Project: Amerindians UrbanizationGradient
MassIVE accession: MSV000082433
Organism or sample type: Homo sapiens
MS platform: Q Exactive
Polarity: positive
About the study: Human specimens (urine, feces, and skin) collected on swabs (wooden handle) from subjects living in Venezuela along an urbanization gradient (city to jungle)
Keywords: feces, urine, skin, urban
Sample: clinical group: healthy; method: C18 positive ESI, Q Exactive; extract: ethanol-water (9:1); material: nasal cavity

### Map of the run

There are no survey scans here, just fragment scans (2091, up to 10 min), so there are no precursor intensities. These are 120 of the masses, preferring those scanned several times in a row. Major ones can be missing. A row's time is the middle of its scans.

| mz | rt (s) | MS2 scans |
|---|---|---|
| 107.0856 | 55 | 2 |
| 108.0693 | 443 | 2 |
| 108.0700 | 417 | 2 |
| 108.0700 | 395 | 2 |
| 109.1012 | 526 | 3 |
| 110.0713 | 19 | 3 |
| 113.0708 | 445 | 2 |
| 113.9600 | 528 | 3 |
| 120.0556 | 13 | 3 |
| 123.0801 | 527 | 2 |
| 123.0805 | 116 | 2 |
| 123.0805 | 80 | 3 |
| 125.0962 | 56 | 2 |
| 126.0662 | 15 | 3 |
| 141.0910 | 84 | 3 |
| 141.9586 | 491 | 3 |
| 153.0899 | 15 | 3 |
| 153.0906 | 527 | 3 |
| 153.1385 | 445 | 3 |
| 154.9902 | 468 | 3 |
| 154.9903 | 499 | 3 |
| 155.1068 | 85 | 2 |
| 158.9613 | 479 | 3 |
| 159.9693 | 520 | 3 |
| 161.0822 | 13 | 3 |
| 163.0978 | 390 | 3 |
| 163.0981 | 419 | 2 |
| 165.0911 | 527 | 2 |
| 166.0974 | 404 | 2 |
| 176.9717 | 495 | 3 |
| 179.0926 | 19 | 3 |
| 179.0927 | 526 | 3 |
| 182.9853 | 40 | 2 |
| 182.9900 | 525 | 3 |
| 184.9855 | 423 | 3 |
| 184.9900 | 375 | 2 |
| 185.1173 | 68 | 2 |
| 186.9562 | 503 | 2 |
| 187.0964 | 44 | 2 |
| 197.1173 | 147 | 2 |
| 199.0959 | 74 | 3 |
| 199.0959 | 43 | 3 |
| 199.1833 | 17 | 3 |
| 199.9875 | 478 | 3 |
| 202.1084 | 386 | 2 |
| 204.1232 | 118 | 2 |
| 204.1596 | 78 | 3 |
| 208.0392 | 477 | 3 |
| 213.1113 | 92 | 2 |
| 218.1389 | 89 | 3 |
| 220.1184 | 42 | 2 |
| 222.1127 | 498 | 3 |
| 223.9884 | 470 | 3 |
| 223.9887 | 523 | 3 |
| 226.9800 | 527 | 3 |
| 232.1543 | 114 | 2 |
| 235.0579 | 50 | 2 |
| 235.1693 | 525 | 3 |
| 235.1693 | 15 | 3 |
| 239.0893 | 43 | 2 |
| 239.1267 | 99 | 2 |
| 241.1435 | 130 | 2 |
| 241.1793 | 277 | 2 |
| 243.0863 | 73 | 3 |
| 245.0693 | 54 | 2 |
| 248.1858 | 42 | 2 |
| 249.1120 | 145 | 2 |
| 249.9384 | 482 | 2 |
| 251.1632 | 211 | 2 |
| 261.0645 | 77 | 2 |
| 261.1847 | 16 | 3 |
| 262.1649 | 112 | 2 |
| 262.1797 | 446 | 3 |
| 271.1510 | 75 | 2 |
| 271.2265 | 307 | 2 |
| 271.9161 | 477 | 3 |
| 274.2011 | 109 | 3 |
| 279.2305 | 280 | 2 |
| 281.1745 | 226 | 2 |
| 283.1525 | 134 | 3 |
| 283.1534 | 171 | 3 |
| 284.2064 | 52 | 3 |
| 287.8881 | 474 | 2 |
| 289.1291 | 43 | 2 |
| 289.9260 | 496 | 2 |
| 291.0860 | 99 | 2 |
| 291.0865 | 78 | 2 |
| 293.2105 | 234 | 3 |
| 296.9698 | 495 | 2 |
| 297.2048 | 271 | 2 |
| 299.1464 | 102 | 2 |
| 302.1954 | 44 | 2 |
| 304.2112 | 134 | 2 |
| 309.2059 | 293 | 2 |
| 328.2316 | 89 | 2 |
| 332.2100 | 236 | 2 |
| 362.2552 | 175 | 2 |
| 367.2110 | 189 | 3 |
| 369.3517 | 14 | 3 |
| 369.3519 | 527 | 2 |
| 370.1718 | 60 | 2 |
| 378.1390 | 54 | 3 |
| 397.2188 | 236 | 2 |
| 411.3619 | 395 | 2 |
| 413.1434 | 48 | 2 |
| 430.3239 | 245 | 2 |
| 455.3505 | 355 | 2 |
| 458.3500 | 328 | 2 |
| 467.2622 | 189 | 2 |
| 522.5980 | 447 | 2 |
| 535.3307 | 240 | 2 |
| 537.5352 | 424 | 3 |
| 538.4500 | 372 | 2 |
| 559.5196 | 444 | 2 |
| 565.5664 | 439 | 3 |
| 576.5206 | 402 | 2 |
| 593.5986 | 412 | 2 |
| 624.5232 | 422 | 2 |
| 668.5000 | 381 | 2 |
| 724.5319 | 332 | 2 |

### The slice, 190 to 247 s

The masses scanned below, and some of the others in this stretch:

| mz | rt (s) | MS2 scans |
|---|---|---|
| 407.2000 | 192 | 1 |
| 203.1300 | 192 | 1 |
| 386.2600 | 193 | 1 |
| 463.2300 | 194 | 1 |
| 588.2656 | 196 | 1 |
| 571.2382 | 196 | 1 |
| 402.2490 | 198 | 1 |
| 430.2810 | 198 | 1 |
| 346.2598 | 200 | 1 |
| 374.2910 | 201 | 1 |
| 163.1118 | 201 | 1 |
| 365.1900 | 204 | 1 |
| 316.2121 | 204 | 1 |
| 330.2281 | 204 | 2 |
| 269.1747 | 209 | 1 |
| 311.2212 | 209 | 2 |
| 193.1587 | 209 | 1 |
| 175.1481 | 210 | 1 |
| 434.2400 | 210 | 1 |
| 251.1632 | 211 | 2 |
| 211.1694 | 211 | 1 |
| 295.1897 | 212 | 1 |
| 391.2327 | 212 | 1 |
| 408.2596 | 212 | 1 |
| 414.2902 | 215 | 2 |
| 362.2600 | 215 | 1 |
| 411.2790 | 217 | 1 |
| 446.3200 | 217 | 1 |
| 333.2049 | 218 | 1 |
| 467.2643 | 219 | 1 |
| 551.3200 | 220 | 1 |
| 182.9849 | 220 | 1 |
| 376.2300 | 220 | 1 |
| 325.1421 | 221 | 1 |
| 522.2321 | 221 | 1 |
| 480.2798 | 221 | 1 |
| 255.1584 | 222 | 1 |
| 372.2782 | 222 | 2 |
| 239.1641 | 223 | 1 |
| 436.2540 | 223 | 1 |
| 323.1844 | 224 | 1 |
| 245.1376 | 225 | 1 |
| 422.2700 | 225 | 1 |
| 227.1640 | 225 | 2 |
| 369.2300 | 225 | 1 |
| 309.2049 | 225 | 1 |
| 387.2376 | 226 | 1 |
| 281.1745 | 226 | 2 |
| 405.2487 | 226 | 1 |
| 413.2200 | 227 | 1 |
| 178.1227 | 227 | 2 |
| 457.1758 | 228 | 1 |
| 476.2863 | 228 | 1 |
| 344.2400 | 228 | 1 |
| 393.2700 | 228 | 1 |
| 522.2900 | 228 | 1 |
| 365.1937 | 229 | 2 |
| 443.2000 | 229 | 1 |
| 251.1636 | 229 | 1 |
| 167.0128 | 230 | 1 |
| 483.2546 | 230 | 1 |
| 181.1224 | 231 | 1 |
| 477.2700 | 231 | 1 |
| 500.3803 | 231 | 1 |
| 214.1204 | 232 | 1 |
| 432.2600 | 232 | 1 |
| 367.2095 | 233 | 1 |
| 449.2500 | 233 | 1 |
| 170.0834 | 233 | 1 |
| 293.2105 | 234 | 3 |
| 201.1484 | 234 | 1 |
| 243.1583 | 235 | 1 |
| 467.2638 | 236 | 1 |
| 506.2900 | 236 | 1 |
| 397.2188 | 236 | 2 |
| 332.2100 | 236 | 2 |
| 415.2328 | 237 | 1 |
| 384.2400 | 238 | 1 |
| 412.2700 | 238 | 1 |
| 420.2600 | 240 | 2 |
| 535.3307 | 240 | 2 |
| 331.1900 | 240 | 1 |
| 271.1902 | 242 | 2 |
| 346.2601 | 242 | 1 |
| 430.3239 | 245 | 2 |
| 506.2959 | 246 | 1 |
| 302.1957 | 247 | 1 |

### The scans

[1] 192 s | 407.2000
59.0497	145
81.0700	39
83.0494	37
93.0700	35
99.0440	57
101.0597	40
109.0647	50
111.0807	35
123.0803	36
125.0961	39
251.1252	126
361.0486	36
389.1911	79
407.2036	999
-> Precursor loses H2O to 389.1911. Fragments with one fitting formula: 111.0807 C7H11O+, 101.0597 C5H9O2+, 93.0700 C7H9+, 83.0494 C5H7O+, 81.0700 C6H9+, 59.0497 C3H7O+.

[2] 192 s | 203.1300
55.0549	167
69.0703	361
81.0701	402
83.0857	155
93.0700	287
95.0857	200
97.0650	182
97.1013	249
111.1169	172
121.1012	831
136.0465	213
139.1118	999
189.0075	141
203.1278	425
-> C10H19O4+; most likely C10H18O4 as [M+H]+. No structure assigned. Estimated probability 0.85.
Peak formulas, by exact mass: 55.0549: C4H7+ | 69.0703: C5H9+ | 81.0701: C6H9+ | 83.0857: C6H11+ | 93.0700: C7H9+ | 95.0857: C7H11+ | 97.0650: C6H9O+ | 97.1013: C7H13+ | 111.1169: C8H15+ (C2H4O4 lost) | 139.1118: C9H15O+ (CH2O2 + H2O lost) | 203.1278: C10H19O4+ precursor

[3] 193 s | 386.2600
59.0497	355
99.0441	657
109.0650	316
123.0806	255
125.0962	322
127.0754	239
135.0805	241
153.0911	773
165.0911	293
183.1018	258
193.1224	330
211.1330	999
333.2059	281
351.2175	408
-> Fragments with one fitting formula: 135.0805 C9H11O+, 127.0754 C7H11O2+, 109.0650 C7H9O+, 99.0441 C5H7O2+, 59.0497 C3H7O+.

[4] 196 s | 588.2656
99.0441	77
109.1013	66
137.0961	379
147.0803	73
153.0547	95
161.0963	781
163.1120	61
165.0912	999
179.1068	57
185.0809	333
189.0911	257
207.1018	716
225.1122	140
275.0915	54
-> C27H42NO13+; most likely C27H38O13 as [M+NH4]+. No structure assigned. Estimated probability 0.99.
Peak formulas, by exact mass: 99.0441: C5H7O2+ | 109.1013: C8H13+ | 137.0961: C9H13O+ | 147.0803: C10H11O+ | 153.0547: C8H9O3+ | 161.0963: C11H13O+ | 163.1120: C11H15O+ | 165.0912: C10H13O2+ | 179.1068: C11H15O2+ | 185.0809: C9H13O4+ | 189.0911: C12H13O2+ | 207.1018: C12H15O3+ | 225.1122: C12H17O4+ | 275.0915: C15H15O5+

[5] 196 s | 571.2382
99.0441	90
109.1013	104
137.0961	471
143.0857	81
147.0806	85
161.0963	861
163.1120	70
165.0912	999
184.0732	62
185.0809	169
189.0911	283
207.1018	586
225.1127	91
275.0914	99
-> Elutes with scan 4, and the two masses fit one molecule, C27H38O13, as [M+NH4]+ there and [M+H]+ here. That would make the ion C27H39O13+.
Peak formulas, by exact mass: 99.0441: C5H7O2+ | 109.1013: C8H13+ | 137.0961: C9H13O+ | 143.0857: C11H11+ | 147.0806: C10H11O+ | 161.0963: C11H13O+ | 163.1120: C11H15O+ | 165.0912: C10H13O2+ | 185.0809: C9H13O4+ | 189.0911: C12H13O2+ | 207.1018: C12H15O3+ | 225.1127: C12H17O4+ | 275.0914: C15H15O5+

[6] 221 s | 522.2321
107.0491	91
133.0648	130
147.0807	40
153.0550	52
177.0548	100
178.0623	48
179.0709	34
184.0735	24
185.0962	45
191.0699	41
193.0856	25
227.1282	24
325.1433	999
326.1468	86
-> C26H36NO10+; most likely C26H32O10 as [M+NH4]+. No structure assigned. Estimated probability 0.90.
Ranked candidates for C26H32O10 [M+NH4]+: Myricatomentoside I, COc1c2ccc(c1OC1OC(CO)C(O)C(O)C1O)CCCCC(=O)CCc1ccc(O)c(c1)O2: 0.15 | COc1cc2ccc1Oc1cc(ccc1O)CCC(OC1OC(CO)C(O)C(O)C1O)CC(=O)CC2: 0.06 | none of these: 0.79
Peak formulas, by exact mass: 107.0491: C7H7O+ | 133.0648: C9H9O+ | 147.0807: C10H11O+ | 153.0550: C8H9O3+ | 177.0548: C10H9O3+ | 185.0962: C13H13O+ | 191.0699: C11H11O3+ | 325.1433: C20H21O4+

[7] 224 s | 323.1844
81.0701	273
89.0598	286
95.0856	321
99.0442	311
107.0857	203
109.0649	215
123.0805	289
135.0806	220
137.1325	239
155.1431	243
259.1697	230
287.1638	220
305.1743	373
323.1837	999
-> The ion is C18H27O5+. Estimated probability 0.98.
Peak formulas, by exact mass: 81.0701: C6H9+ | 95.0856: C7H11+ | 99.0442: C5H7O2+ | 107.0857: C8H11+ | 109.0649: C7H9O+ | 135.0806: C9H11O+ | 137.1325: C10H17+ | 155.1431: C10H19O+ | 259.1697: C17H23O2+ (CH2O2 + H2O lost) | 287.1638: C18H23O3+ (2 H2O lost) | 305.1743: C18H25O4+ (H2O lost) | 323.1837: C18H27O5+ precursor

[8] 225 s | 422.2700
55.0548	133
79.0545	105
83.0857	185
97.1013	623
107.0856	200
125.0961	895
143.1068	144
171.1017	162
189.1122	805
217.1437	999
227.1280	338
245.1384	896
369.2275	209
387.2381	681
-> Fragments with one fitting formula: 143.1068 C8H15O2+, 107.0856 C8H11+, 97.1013 C7H13+, 83.0857 C6H11+, 79.0545 C6H7+, 55.0548 C4H7+.

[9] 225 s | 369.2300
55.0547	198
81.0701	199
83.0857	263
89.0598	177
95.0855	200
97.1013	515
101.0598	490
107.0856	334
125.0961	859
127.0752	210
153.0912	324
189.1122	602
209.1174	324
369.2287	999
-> Fragments with one fitting formula: 107.0856 C8H11+, 101.0598 C5H9O2+, 97.1013 C7H13+, 95.0855 C7H11+, 89.0598 C4H9O2+, 83.0857 C6H11+, 81.0701 C6H9+, 55.0547 C4H7+.

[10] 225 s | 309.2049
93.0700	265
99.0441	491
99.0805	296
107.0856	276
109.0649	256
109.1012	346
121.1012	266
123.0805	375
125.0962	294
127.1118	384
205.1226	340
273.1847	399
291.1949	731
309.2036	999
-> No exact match. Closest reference: FA 18:3;O2 ([M+H-H2O]+ 293.2111), shifted by +15.9949 (+O). Ion formula C18H29O4+. The scaffold is a hypothesis.
Peak formulas, by exact mass: 93.0700: C7H9+ | 99.0441: C5H7O2+ | 99.0805: C6H11O+ | 107.0856: C8H11+ | 109.0649: C7H9O+ | 109.1012: C8H13+ | 205.1226: C13H17O2+ | 291.1949: C18H27O3+ (H2O lost) | 309.2036: C18H29O4+ precursor

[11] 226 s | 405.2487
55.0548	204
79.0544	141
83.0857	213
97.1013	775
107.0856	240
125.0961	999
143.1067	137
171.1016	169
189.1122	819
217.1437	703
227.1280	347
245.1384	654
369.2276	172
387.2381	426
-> Best ion formula, uncertain: C20H37O8+.
Peak formulas, by exact mass: 55.0548: C4H7+ | 79.0544: C6H7+ | 83.0857: C6H11+ | 97.1013: C7H13+ | 107.0856: C8H11+ | 143.1067: C8H15O2+ | 171.1016: C9H15O3+ | 189.1122: C9H17O4+ | 217.1437: C11H21O4+ | 227.1280: C12H19O4+ | 245.1384: C12H21O5+ | 369.2276: C20H33O6+ (2 H2O lost) | 387.2381: C20H35O7+ (H2O lost)

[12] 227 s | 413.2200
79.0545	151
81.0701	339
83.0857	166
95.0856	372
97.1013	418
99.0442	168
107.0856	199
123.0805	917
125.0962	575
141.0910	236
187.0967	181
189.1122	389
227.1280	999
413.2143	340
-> Fragments with one fitting formula: 107.0856 C8H11+, 99.0442 C5H7O2+, 97.1013 C7H13+, 95.0856 C7H11+, 83.0857 C6H11+, 81.0701 C6H9+, 79.0545 C6H7+.

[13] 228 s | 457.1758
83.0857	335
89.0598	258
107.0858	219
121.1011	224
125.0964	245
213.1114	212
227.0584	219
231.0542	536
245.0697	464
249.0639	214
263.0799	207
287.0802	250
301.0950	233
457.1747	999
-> Best ion formula, uncertain: C22H26ClN6O3+. This ion alone may not settle the call. Estimated probability 0.80.
Peak formulas, by exact mass: 83.0857: C6H11+ | 107.0858: C8H11+ | 213.1114: C6H18ClN4O2+ | 227.0584: C10H12ClN2O2+ | 245.0697: C10H14ClN2O3+ | 249.0639: C10H10ClN6+ | 263.0799: C11H12ClN6+ | 287.0802: C13H12ClN6+ | 301.0950: C11H16ClN5O3+• | 457.1747: C22H26ClN6O3+ precursor

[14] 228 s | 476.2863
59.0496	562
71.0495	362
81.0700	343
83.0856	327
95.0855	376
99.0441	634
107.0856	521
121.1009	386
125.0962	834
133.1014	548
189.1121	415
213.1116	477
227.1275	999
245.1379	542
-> C23H42NO9+; most likely C23H38O9 as [M+NH4]+. No structure assigned. Estimated probability 0.73.
Peak formulas, by exact mass: 59.0496: C3H7O+ | 71.0495: C4H7O+ | 81.0700: C6H9+ | 83.0856: C6H11+ | 95.0855: C7H11+ | 99.0441: C5H7O2+ | 107.0856: C8H11+ | 189.1121: C9H17O4+ | 213.1116: C11H17O4+ | 227.1275: C12H19O4+ | 245.1379: C12H21O5+

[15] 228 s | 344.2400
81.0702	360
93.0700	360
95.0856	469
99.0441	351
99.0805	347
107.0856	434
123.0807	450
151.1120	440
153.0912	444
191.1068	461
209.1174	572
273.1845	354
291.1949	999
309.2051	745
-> Best ion formula, uncertain: C16H35NNaO5+. This ion alone may not settle the call. Estimated probability 0.82.
Peak formulas, by exact mass: 81.0702: C6H9+ | 93.0700: C7H9+ | 95.0856: C7H11+ | 99.0441: C5H7O2+ | 99.0805: C6H11O+ | 107.0856: C8H11+ | 151.1120: C10H15O+ | 153.0912: C9H13O2+

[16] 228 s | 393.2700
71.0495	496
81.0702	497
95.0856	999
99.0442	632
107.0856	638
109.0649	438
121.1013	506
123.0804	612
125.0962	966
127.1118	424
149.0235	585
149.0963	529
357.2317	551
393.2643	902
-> Candidate ion formulas, none certain: C17H37N4O6+, score 0.61. Top candidate: [M+H]+ of C17H36N4O6. Under C17H37N4O6+: assigned ions: 149.0963 C10H13O+, 149.0235 C8H5O3+, 127.1118 C8H15O+, 109.0649 C7H9O+, 107.0856 C8H11+, 99.0442 C5H7O2+, 95.0856 C7H11+, 81.0702 C6H9+, 71.0495 C4H7O+.

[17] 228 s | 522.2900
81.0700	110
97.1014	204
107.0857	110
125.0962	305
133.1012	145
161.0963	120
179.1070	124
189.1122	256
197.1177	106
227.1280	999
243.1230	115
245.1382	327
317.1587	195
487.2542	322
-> Best ion formula, uncertain: C24H44NO11+.
Peak formulas, by exact mass: 81.0700: C6H9+ | 97.1014: C7H13+ | 107.0857: C8H11+ | 161.0963: C11H13O+ | 179.1070: C11H15O2+ | 189.1122: C9H17O4+ | 197.1177: C11H17O3+ | 227.1280: C12H19O4+ | 243.1230: C12H19O5+ | 245.1382: C12H21O5+ | 317.1587: C15H25O7+ | 487.2542: C24H39O10+ (H2O + NH3 lost)

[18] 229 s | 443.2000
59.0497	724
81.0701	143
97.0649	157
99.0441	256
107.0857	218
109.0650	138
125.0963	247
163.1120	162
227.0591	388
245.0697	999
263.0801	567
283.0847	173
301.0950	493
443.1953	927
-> Fragments with one fitting formula: 163.1120 C11H15O+, 109.0650 C7H9O+, 107.0857 C8H11+, 99.0441 C5H7O2+, 97.0649 C6H9O+, 81.0701 C6H9+, 59.0497 C3H7O+.

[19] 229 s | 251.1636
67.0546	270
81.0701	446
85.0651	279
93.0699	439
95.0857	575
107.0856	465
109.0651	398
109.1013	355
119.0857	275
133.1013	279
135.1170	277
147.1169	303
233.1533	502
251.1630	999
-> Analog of 1-methyl-4-(6-methylhept-5-en-2-yl)-2,3-dioxabicyclo[2.2.2]oct-5-ene (CC(C)=CCCC(C)C12C=CC(C)(CC1)OO2); mass difference +13.9793, +O -H2. That gives C15H22O3 ([M+H]+). Reads as CH2 oxidized to a carbonyl. The formula is firmer than the structure.
Peak formulas, by exact mass: 67.0546: C5H7+ | 81.0701: C6H9+ | 85.0651: C5H9O+ | 93.0699: C7H9+ | 95.0857: C7H11+ | 107.0856: C8H11+ | 109.0651: C7H9O+ | 109.1013: C8H13+ | 119.0857: C9H11+ | 135.1170: C10H15+ | 147.1169: C11H15+ | 233.1533: C15H21O2+ (H2O lost) | 251.1630: C15H23O3+ precursor

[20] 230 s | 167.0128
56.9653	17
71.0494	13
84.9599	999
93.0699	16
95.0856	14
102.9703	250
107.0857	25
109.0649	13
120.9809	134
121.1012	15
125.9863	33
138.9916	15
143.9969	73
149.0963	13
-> Likely inorganic or metal-containing ion. Estimated probability 0.80.

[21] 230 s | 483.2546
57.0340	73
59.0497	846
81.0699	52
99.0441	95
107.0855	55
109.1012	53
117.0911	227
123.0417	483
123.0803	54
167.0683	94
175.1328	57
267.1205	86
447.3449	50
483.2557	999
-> Fragments with one fitting formula: 117.0911 C6H13O2+, 109.1012 C8H13+, 107.0855 C8H11+, 99.0441 C5H7O2+, 81.0699 C6H9+, 59.0497 C3H7O+, 57.0340 C3H5O+.

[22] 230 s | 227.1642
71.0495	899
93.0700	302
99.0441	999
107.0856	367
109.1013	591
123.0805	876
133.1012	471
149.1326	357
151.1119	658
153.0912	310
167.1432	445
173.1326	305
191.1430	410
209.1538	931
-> The ion is C13H23O3+. Estimated probability 1.00.
Peak formulas, by exact mass: 71.0495: C4H7O+ | 93.0700: C7H9+ | 99.0441: C5H7O2+ | 107.0856: C8H11+ | 109.1013: C8H13+ | 149.1326: C11H17+ (C2H6O3 lost) | 151.1119: C10H15O+ (C3H8O2 lost) | 153.0912: C9H13O2+ (C4H10O lost) | 167.1432: C11H19O+ (C2H4O2 lost) | 173.1326: C13H17+ (3 H2O lost) | 191.1430: C13H19O+ (2 H2O lost) | 209.1538: C13H21O2+ (H2O lost)

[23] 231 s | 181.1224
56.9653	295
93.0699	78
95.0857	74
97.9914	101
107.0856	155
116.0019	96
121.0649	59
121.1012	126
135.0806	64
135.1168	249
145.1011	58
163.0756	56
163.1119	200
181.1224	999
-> Tentatively Dihydroactinidiolide, CC1(C)CCCC2(C)OC(=O)C=C12 (C11H16O2, [M+H]+). Estimated probability 0.53.
Ranked candidates for C11H16O2 [M+H]+: Dihydroactinidiolide, CC1(C)CCCC2(C)OC(=O)C=C12: 0.53 | 6,6,8-trimethyl-2-oxabicyclo[3.3.1]non-7-en-3-one, CC1=CC(C)(C)C2CC(=O)OC1C2: 0.03 | 5-(but-3-en-1-yl)-3-propylfuran-2(5H)-one, C=CCCC1C=C(CCC)C(=O)O1: 0.03 | none of these: 0.41
Peak formulas, by exact mass: 93.0699: C7H9+ (C4H8O2 lost) | 95.0857: C7H11+ (C4H6O2 lost) | 107.0856: C8H11+ (C3H6O2 lost) | 121.0649: C8H9O+ (C3H8O lost) | 135.0806: C9H11O+ (C2H6O lost) | 135.1168: C10H15+ (CH2O2 lost) | 145.1011: C11H13+ (2 H2O lost) | 163.1119: C11H15O+ (H2O lost) | 181.1224: C11H17O2+ precursor

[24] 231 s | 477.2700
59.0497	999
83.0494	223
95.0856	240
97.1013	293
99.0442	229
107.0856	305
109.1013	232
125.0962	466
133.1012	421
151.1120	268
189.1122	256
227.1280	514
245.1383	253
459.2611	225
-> Best ion formula, uncertain: C23H41O10+. This ion alone may not settle the call. Estimated probability 0.69.
Peak formulas, by exact mass: 59.0497: C3H7O+ | 83.0494: C5H7O+ | 95.0856: C7H11+ | 97.1013: C7H13+ | 99.0442: C5H7O2+ | 107.0856: C8H11+ | 109.1013: C8H13+ | 151.1120: C10H15O+ | 189.1122: C9H17O4+ | 227.1280: C12H19O4+ | 245.1383: C12H21O5+ | 459.2611: C23H39O9+ (H2O lost)

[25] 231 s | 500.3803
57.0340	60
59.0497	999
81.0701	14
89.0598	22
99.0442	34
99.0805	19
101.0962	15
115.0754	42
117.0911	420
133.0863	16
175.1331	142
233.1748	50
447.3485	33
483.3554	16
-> Likely PPG (8), CC(O)COC(C)COC(C)COC(C)COC(C)COC(C)COC(C)COC(C)CO (C24H50O9, [M+NH4]+). Estimated probability 0.72. Class: Organooxygen compounds.
Ranked candidates for C24H50O9 [M+NH4]+: PPG (8), CC(O)COC(C)COC(C)COC(C)COC(C)COC(C)COC(C)COC(C)CO: 0.72 | CC(O)COC(C)COC(C)COC(C)COCC(C)OCC(C)OCC(C)OCC(C)O: 0.06 | none of these: 0.22
Peak formulas, by exact mass: 57.0340: C3H5O+ | 59.0497: C3H7O+ | 115.0754: C6H11O2+ | 117.0911: C6H13O2+ | 175.1331: C9H19O3+ | 233.1748: C12H25O4+

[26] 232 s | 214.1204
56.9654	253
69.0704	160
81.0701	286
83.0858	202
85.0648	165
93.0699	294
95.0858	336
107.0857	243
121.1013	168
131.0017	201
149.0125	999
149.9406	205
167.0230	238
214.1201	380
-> Fragments with one fitting formula: 107.0857 C8H11+, 95.0858 C7H11+, 93.0699 C7H9+, 85.0648 C5H9O+, 83.0858 C6H11+, 81.0701 C6H9+, 69.0704 C5H9+.

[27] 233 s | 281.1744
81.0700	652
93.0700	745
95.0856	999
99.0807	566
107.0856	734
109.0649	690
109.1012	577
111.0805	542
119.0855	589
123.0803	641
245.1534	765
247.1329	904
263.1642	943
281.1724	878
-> The ion is C14H26NaO4+. Estimated probability 0.95.
Ranked candidates for C14H26O4 [M+Na]+: Tetradecanedioic acid, O=C(O)CCCCCCCCCCCCC(=O)O: 0.16 | none of these: 0.84
Peak formulas, by exact mass: 81.0700: C6H9+ | 93.0700: C7H9+ | 95.0856: C7H11+ | 99.0807: C6H11O+ | 107.0856: C8H11+ | 109.0649: C7H9O+ | 109.1012: C8H13+ | 111.0805: C7H11O+ | 119.0855: C9H11+ | 281.1724: C14H26NaO4+ precursor

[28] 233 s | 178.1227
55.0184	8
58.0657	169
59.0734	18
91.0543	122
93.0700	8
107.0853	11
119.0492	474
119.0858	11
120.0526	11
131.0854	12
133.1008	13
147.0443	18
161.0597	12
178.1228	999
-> The ion is C11H16NO+. Estimated probability 1.00.
Ranked candidates for C11H16NO [M]+: (2-formylphenyl)methyl-trimethylazanium, C[N+](C)(C)Cc1ccccc1C=O: 0.16 | trimethyl(phenacyl)azanium, C[N+](C)(C)CC(=O)c1ccccc1: 0.09 | (3-formylphenyl)methyl-trimethylazanium, C[N+](C)(C)Cc1cccc(C=O)c1: 0.06 | none of these: 0.69
Peak formulas, by exact mass: 58.0657: C3H8N+ | 91.0543: C7H7+ (C4H9NO lost) | 119.0492: C8H7O+ (C3H9N lost) | 178.1228: C11H16NO+ precursor

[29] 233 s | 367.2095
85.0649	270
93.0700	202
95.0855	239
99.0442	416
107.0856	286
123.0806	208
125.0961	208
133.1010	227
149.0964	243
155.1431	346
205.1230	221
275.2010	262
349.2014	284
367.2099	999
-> Best ion formula, uncertain: C20H31O6+. A better scan would help confirm this. Estimated probability 0.79.
Peak formulas, by exact mass: 85.0649: C5H9O+ | 93.0700: C7H9+ | 95.0855: C7H11+ | 99.0442: C5H7O2+ | 107.0856: C8H11+ | 149.0964: C10H13O+ | 155.1431: C10H19O+ | 205.1230: C13H17O2+ | 275.2010: C18H27O2+ (C2H4O4 lost) | 349.2014: C20H29O5+ (H2O lost) | 367.2099: C20H31O6+ precursor

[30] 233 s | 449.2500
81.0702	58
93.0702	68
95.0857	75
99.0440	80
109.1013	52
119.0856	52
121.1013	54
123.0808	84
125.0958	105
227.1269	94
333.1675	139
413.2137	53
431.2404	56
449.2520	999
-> Precursor loses H2O to 431.2404. Candidate ion formulas, none certain: C20H37N2O9+, score 0.59. Top candidate: [M+H]+ of C20H36N2O9. Under C20H37N2O9+: assigned product ions: 431.2404 C20H35N2O8+, 333.1675 C14H25N2O7+, 227.1269 C12H19O4+, 119.0856 C9H11+, 109.1013 C8H13+, 99.0440 C5H7O2+, 95.0857 C7H11+, 93.0702 C7H9+, 81.0702 C6H9+.

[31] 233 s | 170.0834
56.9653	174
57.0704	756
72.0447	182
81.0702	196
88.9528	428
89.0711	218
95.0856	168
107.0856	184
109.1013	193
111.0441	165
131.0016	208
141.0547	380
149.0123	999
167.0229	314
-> Fragments with one fitting formula: 107.0856 C8H11+, 81.0702 C6H9+, 72.0447 C3H6NO+, 57.0704 C4H9+.

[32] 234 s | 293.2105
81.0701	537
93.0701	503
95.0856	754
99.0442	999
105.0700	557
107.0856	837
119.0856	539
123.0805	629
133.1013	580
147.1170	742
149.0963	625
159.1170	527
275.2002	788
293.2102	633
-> The ion is C18H29O3+. Estimated probability 1.00. Class: Fatty Acyls.
Peak formulas, by exact mass: 81.0701: C6H9+ | 93.0701: C7H9+ | 95.0856: C7H11+ | 99.0442: C5H7O2+ | 105.0700: C8H9+ | 107.0856: C8H11+ | 119.0856: C9H11+ | 147.1170: C11H15+ | 149.0963: C10H13O+ | 159.1170: C12H15+ | 275.2002: C18H27O2+ (H2O lost) | 293.2102: C18H29O3+ precursor

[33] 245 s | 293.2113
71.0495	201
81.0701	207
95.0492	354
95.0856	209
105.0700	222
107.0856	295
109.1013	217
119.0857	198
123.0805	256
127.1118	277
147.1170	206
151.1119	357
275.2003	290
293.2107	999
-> The ion is C18H29O3+. Estimated probability 1.00.
Peak formulas, by exact mass: 71.0495: C4H7O+ | 81.0701: C6H9+ | 95.0492: C6H7O+ | 95.0856: C7H11+ | 105.0700: C8H9+ | 107.0856: C8H11+ | 109.1013: C8H13+ | 119.0857: C9H11+ | 127.1118: C8H15O+ | 147.1170: C11H15+ | 151.1119: C10H15O+ | 275.2003: C18H27O2+ (H2O lost) | 293.2107: C18H29O3+ precursor

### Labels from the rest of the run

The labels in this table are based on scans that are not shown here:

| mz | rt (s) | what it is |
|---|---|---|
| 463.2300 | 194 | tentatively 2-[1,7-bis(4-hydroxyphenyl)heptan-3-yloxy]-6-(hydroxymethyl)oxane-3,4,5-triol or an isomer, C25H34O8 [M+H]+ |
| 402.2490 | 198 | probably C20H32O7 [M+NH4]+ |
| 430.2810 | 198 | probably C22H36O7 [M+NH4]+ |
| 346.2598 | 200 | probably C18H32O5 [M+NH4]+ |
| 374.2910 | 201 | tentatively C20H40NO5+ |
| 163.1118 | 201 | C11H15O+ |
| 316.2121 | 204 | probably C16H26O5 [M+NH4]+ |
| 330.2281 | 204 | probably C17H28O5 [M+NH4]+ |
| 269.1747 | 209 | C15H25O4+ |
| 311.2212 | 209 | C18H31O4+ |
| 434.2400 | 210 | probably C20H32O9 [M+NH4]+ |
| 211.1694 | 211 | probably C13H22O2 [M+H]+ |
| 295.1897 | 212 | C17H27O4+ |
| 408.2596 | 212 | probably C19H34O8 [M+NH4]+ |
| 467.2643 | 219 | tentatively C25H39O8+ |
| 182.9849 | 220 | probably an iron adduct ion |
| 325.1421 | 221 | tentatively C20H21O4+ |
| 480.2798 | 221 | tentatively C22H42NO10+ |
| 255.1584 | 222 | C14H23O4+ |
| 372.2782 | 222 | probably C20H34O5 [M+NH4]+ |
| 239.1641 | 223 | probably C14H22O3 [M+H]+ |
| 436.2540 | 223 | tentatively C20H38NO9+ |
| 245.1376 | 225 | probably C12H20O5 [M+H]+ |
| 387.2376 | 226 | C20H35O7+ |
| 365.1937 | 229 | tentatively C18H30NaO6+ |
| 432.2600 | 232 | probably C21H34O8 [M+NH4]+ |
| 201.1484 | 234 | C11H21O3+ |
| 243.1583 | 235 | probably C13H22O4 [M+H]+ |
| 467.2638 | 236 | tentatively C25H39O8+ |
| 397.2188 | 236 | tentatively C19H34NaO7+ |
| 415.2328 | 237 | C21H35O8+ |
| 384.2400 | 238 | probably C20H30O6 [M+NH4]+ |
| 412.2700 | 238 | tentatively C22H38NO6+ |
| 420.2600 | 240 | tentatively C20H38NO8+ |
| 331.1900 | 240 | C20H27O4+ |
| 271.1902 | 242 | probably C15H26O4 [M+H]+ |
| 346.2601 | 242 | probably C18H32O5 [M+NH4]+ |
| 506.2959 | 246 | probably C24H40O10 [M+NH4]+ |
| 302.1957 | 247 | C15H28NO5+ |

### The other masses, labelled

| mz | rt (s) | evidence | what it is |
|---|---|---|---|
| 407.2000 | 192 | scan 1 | no label |
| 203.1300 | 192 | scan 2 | probably C10H18O4 [M+H]+ |
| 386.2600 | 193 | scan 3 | no label |
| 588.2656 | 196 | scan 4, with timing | probably [M+NH4]+ of the molecule that gives 571.2382 (C27H38O13) |
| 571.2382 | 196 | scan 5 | probably C27H38O13 [M+H]+ |
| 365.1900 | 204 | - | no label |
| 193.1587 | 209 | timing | probably [M+H-H2O]+ of the molecule that gives 211.1694 (C13H22O2) |
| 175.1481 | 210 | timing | probably [M+H-2H2O]+ of the molecule that gives 211.1694 (C13H22O2) |
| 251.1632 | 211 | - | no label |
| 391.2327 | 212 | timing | probably [M+H]+ of the molecule that gives 408.2596 (C19H34O8) |
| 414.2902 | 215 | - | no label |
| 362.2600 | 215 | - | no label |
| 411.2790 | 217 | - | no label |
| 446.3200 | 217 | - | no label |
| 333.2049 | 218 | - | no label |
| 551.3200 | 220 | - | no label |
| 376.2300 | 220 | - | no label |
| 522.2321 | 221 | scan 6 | probably C26H32O10 [M+NH4]+ |
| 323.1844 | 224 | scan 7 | C18H27O5+ |
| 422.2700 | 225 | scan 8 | no label |
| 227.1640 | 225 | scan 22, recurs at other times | C13H23O3+ (perhaps background, or a peak's tail) |
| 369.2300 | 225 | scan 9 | no label |
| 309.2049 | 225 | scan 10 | C18H29O4+ |
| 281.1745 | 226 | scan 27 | C14H26NaO4+ |
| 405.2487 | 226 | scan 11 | tentatively C20H37O8+ |
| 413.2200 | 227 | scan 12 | no label |
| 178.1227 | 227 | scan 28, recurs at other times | C11H16NO+ (perhaps background, or a peak's tail) |
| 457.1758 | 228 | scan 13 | tentatively C22H26ClN6O3+ |
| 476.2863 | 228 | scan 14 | probably C23H38O9 [M+NH4]+ |
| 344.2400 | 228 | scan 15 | tentatively C16H35NNaO5+ |
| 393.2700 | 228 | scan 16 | no label |
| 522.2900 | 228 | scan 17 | tentatively C24H44NO11+ |
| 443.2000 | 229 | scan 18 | no label |
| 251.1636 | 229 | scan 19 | probably C15H22O3 [M+H]+ |
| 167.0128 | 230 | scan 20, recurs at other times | probably an inorganic or metal-containing ion (perhaps background, or a peak's tail) |
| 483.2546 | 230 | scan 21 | no label |
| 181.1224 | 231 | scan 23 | tentatively Dihydroactinidiolide, C11H16O2 [M+H]+ |
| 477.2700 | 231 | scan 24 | tentatively C23H41O10+ |
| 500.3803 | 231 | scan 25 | likely PPG (8), C24H50O9 [M+NH4]+, usually a lab contaminant |
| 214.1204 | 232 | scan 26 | no label |
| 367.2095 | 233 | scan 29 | tentatively C20H31O6+ |
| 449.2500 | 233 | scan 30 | no label |
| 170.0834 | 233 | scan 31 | no label |
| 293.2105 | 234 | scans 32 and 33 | C18H29O3+ |
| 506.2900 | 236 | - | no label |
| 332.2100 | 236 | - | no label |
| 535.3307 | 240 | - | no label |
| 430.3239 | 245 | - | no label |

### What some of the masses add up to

- At 196 s, 2 masses probably come from one molecule, C27H38O13: 571.2382 [M+H]+ and 588.2656 [M+NH4]+.
- At 211 s, 3 masses probably come from one molecule, C13H22O2: 211.1694 [M+H]+, 193.1587 [M+H-H2O]+ and 175.1481 [M+H-2H2O]+.
- At 212 s, 2 masses probably come from one molecule, C19H34O8: 408.2596 [M+NH4]+ and 391.2327 [M+H]+.